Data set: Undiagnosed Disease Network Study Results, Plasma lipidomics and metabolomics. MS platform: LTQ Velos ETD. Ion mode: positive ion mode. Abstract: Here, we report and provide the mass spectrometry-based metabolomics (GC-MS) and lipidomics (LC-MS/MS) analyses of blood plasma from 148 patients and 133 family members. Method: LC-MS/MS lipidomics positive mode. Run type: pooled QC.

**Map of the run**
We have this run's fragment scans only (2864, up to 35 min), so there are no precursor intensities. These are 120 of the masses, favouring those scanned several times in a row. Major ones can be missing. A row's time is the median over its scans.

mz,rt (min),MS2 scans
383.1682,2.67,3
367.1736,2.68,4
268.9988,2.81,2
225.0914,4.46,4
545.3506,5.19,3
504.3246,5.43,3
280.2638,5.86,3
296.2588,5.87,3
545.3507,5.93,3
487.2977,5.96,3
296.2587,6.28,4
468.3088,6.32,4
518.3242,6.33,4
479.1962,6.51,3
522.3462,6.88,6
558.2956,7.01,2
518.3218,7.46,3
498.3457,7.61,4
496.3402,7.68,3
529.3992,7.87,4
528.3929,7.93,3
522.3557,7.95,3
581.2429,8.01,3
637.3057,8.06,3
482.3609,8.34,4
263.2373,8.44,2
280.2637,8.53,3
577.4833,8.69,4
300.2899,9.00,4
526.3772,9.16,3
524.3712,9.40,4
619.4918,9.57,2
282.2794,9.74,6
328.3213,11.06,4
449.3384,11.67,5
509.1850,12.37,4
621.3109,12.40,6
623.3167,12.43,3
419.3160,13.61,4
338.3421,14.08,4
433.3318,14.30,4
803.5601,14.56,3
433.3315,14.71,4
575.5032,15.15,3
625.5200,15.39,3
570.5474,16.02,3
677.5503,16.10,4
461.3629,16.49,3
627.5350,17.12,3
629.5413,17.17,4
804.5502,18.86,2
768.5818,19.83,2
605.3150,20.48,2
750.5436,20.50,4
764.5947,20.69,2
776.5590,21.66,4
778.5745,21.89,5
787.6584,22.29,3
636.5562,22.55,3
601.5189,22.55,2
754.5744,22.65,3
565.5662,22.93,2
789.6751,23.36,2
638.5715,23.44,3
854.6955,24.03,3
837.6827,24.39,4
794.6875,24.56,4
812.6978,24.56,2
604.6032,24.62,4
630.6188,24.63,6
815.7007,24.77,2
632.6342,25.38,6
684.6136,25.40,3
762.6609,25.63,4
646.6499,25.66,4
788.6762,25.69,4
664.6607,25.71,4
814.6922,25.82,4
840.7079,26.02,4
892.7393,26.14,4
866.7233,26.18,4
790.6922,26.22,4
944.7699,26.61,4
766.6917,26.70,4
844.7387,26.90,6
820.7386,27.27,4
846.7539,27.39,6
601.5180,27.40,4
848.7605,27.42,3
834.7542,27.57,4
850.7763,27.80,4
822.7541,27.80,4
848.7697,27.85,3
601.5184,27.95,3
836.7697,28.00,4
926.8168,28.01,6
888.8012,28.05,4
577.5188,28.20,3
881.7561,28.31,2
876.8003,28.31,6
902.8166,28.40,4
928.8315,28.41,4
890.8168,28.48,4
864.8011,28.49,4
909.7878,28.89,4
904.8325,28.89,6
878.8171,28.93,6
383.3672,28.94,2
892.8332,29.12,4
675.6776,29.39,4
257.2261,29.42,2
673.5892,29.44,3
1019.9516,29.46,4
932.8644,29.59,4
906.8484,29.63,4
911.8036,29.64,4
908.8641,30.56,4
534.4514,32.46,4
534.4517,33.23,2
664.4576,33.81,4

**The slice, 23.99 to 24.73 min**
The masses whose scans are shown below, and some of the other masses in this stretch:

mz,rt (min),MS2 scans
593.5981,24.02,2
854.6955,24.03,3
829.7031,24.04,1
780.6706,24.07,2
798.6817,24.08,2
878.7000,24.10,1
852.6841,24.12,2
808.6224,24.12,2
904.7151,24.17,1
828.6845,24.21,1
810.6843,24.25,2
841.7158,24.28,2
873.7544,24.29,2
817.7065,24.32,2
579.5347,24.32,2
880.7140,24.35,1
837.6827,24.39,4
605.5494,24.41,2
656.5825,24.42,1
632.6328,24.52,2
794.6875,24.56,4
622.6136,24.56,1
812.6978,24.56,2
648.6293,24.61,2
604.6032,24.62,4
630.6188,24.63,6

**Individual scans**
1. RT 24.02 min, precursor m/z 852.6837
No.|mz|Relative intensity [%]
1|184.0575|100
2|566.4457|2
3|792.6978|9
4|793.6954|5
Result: Tentative composition C50H95NO7P+. This scan alone may not settle the call.

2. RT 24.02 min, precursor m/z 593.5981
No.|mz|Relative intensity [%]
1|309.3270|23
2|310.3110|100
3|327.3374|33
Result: [M+H]+ of C38H76N2O2; probably CCCCCCCCCCCCCCCCCC(=O)NCCNC(=O)CCCCCCCCCCCCCCCCC or a near isomer. Estimated probability 0.75. Likely class: Fatty Acyls.
Assigned peaks: 327.3374 = C20H43N2O+; 310.3110 = C20H40NO+; 309.3270 = C20H41N2+

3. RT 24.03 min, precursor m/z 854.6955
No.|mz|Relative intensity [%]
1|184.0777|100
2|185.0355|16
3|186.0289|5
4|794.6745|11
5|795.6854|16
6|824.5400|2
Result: Tentative composition C50H97NO7P+. This scan alone may not settle the call.

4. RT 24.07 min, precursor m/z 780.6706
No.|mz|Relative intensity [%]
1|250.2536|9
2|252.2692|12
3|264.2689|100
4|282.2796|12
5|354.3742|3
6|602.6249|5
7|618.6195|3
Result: C47H90NO7+; most likely C47H91NO8 as [M+H-H2O]+. No structure assigned. Estimated probability 0.99. Likely class: Sphingolipids.
Assigned peaks: 602.6249 = C41H80NO+; 282.2796 = C18H36NO+; 264.2689 = C18H34N+; 252.2692 = C17H34N+; 250.2536 = C17H32N+

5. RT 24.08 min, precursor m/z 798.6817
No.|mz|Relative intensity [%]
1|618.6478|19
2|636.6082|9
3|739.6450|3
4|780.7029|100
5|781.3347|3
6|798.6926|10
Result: Ion formula C47H92NO8+; adduct and structure open. This scan alone may not settle the call. Much of the strong signal is not assigned to this ion.

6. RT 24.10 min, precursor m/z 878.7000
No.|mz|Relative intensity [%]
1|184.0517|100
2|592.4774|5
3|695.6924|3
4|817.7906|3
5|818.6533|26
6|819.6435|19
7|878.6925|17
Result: C52H97NO7P+; most likely C52H96NO7P as [M+H]+. No structure assigned. This scan alone may not settle the call. Estimated probability 0.75.
Assigned peaks: 878.6925 = C52H97NO7P+ precursor; 818.6533 = C50H91O6P+•

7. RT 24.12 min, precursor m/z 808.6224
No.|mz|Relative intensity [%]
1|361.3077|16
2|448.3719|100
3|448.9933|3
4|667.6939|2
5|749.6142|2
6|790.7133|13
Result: Ion formula C47H87NO7P+; adduct and structure open. Estimated probability 0.97. Likely class: Glycerophospholipids. This scan alone may not settle the call.

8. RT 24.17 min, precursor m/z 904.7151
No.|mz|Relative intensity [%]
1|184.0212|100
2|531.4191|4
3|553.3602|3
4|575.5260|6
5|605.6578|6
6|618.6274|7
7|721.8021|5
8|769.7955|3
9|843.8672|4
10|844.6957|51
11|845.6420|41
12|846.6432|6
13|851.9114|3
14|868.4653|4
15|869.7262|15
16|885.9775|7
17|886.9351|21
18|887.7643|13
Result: Tentative composition C54H99NO7P+. This scan alone may not settle the call.

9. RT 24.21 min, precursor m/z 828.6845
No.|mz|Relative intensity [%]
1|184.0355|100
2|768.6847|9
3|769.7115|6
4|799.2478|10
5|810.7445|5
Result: Ion formula C48H95NO7P+; adduct and structure open. This scan alone may not settle the call.

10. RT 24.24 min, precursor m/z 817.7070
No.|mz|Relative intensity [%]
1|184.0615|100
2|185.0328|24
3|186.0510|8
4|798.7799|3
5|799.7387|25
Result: Tentative composition C47H96N2O6P+. What was isolated is the M+2 isotope of that ion.

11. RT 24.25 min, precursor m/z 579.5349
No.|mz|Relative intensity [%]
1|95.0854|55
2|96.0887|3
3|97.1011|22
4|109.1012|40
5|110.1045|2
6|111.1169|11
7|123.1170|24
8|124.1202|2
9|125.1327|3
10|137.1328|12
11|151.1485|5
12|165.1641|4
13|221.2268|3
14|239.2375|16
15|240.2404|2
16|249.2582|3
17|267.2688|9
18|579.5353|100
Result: Tentative composition C37H71O4+.
Assigned peaks: 579.5353 = C37H71O4+ precursor; 267.2688 = C18H35O+; 249.2582 = C18H33+; 239.2375 = C16H31O+; 221.2268 = C16H29+; 165.1641 = C12H21+; 151.1485 = C11H19+; 137.1328 = C10H17+; 125.1327 = C9H17+; 123.1170 = C9H15+; 111.1169 = C8H15+; 109.1012 = C8H13+; 97.1011 = C7H13+; 95.0854 = C7H11+

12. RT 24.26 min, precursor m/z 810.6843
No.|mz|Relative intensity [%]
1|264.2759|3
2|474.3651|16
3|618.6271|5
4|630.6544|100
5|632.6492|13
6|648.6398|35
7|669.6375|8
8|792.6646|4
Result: C48H92NO8+; most likely C48H91NO8 as [M+H]+. No structure assigned. Estimated probability 0.93. Likely class: Sphingolipids. This scan alone may not settle the call.
Assigned peaks: 669.6375 = C42H85O5+; 630.6544 = C43H84NO+

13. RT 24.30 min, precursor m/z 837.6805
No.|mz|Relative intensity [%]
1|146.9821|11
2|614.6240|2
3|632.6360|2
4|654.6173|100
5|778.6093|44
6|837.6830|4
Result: Likely the lipid SM 42:1;O2 (C47H95N2O6P, [M+Na]+). Estimated probability 0.83.
Assigned peaks: 837.6830 = C47H95N2NaO6P+ precursor; 778.6093 = C44H86NNaO6P+; 146.9821 = C2H5NaO4P+

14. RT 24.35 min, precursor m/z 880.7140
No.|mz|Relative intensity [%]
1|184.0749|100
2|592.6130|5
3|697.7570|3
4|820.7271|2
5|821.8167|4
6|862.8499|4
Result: [M+H]+ of PC O-44:4, C52H98NO7P (rule-based lipid annotation).
Assigned peaks: 184.0749 = C12H10NO+

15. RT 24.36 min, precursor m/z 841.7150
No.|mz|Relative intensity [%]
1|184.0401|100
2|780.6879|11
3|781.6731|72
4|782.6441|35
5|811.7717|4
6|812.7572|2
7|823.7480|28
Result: Likely the lipid SM 44:2;O2 (C49H97N2O6P, [M+H]+). This scan alone may not settle the call. Estimated probability 0.76.
Assigned peaks: 782.6441 = C46H89NO6P+; 184.0401 = C11H6NO2+

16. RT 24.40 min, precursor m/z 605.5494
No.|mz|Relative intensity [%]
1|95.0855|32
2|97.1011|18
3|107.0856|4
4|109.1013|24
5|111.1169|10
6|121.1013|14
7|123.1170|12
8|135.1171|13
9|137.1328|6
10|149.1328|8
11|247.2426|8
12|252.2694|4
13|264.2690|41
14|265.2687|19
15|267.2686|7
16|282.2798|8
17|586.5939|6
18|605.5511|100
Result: Tentative composition C39H73O4+. This scan alone may not settle the call. Estimated probability 0.71.
Assigned peaks: 605.5511 = C39H73O4+ precursor; 267.2686 = C18H35O+; 247.2426 = C18H31+; 149.1328 = C11H17+; 137.1328 = C10H17+; 135.1171 = C10H15+; 123.1170 = C9H15+; 121.1013 = C9H13+; 111.1169 = C8H15+; 109.1013 = C8H13+; 107.0856 = C8H11+; 97.1011 = C7H13+; 95.0855 = C7H11+

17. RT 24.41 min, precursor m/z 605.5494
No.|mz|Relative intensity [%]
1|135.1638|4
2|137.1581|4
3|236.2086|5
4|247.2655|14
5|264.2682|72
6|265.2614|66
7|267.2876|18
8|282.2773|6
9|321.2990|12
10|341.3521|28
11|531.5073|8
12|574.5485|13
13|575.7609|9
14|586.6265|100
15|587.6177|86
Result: Tentative composition C39H73O4+. This scan alone may not settle the call.

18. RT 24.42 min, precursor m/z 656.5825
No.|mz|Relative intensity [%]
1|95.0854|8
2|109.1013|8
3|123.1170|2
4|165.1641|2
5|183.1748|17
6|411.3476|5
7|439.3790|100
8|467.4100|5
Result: [M+NH4]+ of TG 36:0, C39H74O6 (rule-based lipid annotation). Only the total of carbons and double bonds is known.
Assigned peaks: 467.4100 = C29H55O4+; 439.3790 = C27H51O4+; 411.3476 = C25H47O4+; 183.1748 = C12H23O+; 109.1013 = C8H13+; 95.0854 = C7H11+

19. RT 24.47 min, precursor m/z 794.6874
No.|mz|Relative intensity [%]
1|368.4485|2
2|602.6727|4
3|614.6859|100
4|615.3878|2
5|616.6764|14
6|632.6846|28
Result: Ion formula C48H92NO7+; adduct and structure open. This scan alone may not settle the call.

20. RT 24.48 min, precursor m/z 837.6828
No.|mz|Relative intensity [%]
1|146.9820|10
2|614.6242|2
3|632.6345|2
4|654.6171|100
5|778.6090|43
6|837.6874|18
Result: Likely the lipid SM 42:1;O2 (C47H95N2O6P, [M+Na]+). Estimated probability 0.83.
Assigned peaks: 837.6874 = C47H95N2NaO6P+ precursor; 778.6090 = C44H86NNaO6P+; 146.9820 = C2H5NaO4P+

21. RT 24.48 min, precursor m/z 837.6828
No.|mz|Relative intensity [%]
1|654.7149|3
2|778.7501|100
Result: Tentative composition C47H95N2NaO6P+. Another ion of the same compound would help confirm this. Much of the strong signal is not assigned to this ion.

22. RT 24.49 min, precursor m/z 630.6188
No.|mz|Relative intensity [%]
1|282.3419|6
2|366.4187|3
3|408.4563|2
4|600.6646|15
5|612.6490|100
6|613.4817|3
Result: Reads as inorganic or metal-containing ion. This scan alone may not settle the call. Estimated probability 0.78.

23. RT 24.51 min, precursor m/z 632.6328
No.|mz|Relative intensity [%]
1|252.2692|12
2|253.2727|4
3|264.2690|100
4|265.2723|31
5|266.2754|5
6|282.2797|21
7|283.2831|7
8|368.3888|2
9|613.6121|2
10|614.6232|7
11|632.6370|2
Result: Fragments are those of a ceramide. Mass fits Cer 18:1;O2/24:0, C42H83NO3, as [M+H-H2O]+.
Assigned peaks: 632.6370 = C42H82NO2+ precursor; 614.6232 = C42H80NO+; 282.2797 = C18H36NO+; 264.2690 = C18H34N+; 252.2692 = C17H34N+

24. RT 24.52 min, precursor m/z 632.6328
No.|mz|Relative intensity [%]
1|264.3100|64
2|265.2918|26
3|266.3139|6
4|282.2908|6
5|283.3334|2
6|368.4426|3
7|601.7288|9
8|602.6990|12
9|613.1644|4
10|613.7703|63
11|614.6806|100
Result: Reads as inorganic or metal-containing ion. Estimated probability 0.80.

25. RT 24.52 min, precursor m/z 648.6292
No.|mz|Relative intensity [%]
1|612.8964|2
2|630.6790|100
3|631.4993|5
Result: Ion formula C42H82NO3+; adduct and structure open. This scan alone may not settle the call. Much of the strong signal is not assigned to this ion.

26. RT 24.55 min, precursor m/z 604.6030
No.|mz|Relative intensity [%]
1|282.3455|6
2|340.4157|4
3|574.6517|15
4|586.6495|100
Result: Reads as inorganic or metal-containing ion. Estimated probability 0.80.

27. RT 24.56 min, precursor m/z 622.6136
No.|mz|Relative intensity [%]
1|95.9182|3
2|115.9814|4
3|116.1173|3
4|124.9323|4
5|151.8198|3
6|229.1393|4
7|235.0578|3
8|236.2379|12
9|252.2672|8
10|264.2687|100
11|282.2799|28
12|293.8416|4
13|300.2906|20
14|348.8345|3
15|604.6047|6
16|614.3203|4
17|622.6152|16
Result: Fragments are those of a ceramide. Mass fits Cer 18:1;O2/22:0, C40H79NO3, as [M+H]+.
Assigned peaks: 622.6152 = C40H80NO3+ precursor; 604.6047 = C40H78NO2+; 300.2906 = C18H38NO2+; 282.2799 = C18H36NO+; 264.2687 = C18H34N+; 236.2379 = C16H30N+

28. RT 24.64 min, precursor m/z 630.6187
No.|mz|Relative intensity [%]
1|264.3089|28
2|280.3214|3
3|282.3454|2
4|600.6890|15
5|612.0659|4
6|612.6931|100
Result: Tentative composition C42H80NO2+. This scan alone may not settle the call. Much of the strong signal is not assigned to this ion.

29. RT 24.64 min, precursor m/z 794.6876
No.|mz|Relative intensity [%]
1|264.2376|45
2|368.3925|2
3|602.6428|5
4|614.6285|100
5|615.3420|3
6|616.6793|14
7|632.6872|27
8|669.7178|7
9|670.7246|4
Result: Ion formula C48H92NO7+; adduct and structure open. This scan alone may not settle the call.

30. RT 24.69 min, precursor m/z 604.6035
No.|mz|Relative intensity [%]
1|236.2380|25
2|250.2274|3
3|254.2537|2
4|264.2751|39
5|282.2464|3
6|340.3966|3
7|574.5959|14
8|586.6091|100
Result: Appears at about the same time as scan 27, and together they fit one molecule, C40H79NO3, as [M+H]+ there and [M+H-H2O]+ here. That would make the ion C40H78NO2+.

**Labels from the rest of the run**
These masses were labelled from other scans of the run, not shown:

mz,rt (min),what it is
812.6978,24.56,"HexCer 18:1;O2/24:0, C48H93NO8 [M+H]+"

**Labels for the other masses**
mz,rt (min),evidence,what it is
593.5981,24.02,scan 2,"likely CCCCCCCCCCCCCCCCCC(=O)NCCNC(=O)CCCCCCCCCCCCCCCCC or an isomer, C38H76N2O2 [M+H]+, usually a lab contaminant"
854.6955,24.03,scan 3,tentatively C50H97NO7P+
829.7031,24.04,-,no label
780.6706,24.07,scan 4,probably C47H91NO8 [M+H-H2O]+
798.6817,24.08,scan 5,probably C47H92NO8+ (the spectrum may be mixed)
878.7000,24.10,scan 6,probably C52H96NO7P [M+H]+
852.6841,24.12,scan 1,tentatively C50H95NO7P+
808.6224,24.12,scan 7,probably C47H87NO7P+
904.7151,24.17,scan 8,tentatively C54H99NO7P+
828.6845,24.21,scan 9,probably C48H95NO7P+
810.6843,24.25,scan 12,probably C48H91NO8 [M+H]+
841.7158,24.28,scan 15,"likely SM 44:2;O2, C49H97N2O6P [M+H]+"
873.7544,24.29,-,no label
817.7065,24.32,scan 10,perhaps an isotope peak of C47H96N2O6P+
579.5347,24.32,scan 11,tentatively C37H71O4+
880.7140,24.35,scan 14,"PC O-44:4, C52H98NO7P [M+H]+"
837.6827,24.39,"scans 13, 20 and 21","likely SM 42:1;O2, C47H95N2O6P [M+Na]+"
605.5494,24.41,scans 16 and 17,tentatively C39H73O4+
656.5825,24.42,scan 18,"TG 36:0, C39H74O6 [M+NH4]+"
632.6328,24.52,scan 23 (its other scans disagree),"Cer 18:1;O2/24:0, C42H83NO3 [M+H-H2O]+"
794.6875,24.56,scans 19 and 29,probably C48H92NO7+
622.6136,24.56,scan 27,"Cer 18:1;O2/22:0, C40H79NO3 [M+H]+"
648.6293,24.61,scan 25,probably C42H82NO3+ (the spectrum may be mixed)
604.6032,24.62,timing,probably [M+H-H2O]+ of the molecule that gives 622.6136 (Cer 18:1;O2/22:0)
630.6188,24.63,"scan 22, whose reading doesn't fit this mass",no label

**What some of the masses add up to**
- At 24.56 min, 2 masses probably come from one molecule, Cer 18:1;O2/22:0 (C40H79NO3): 622.6136 [M+H]+ and 604.6032 [M+H-H2O]+.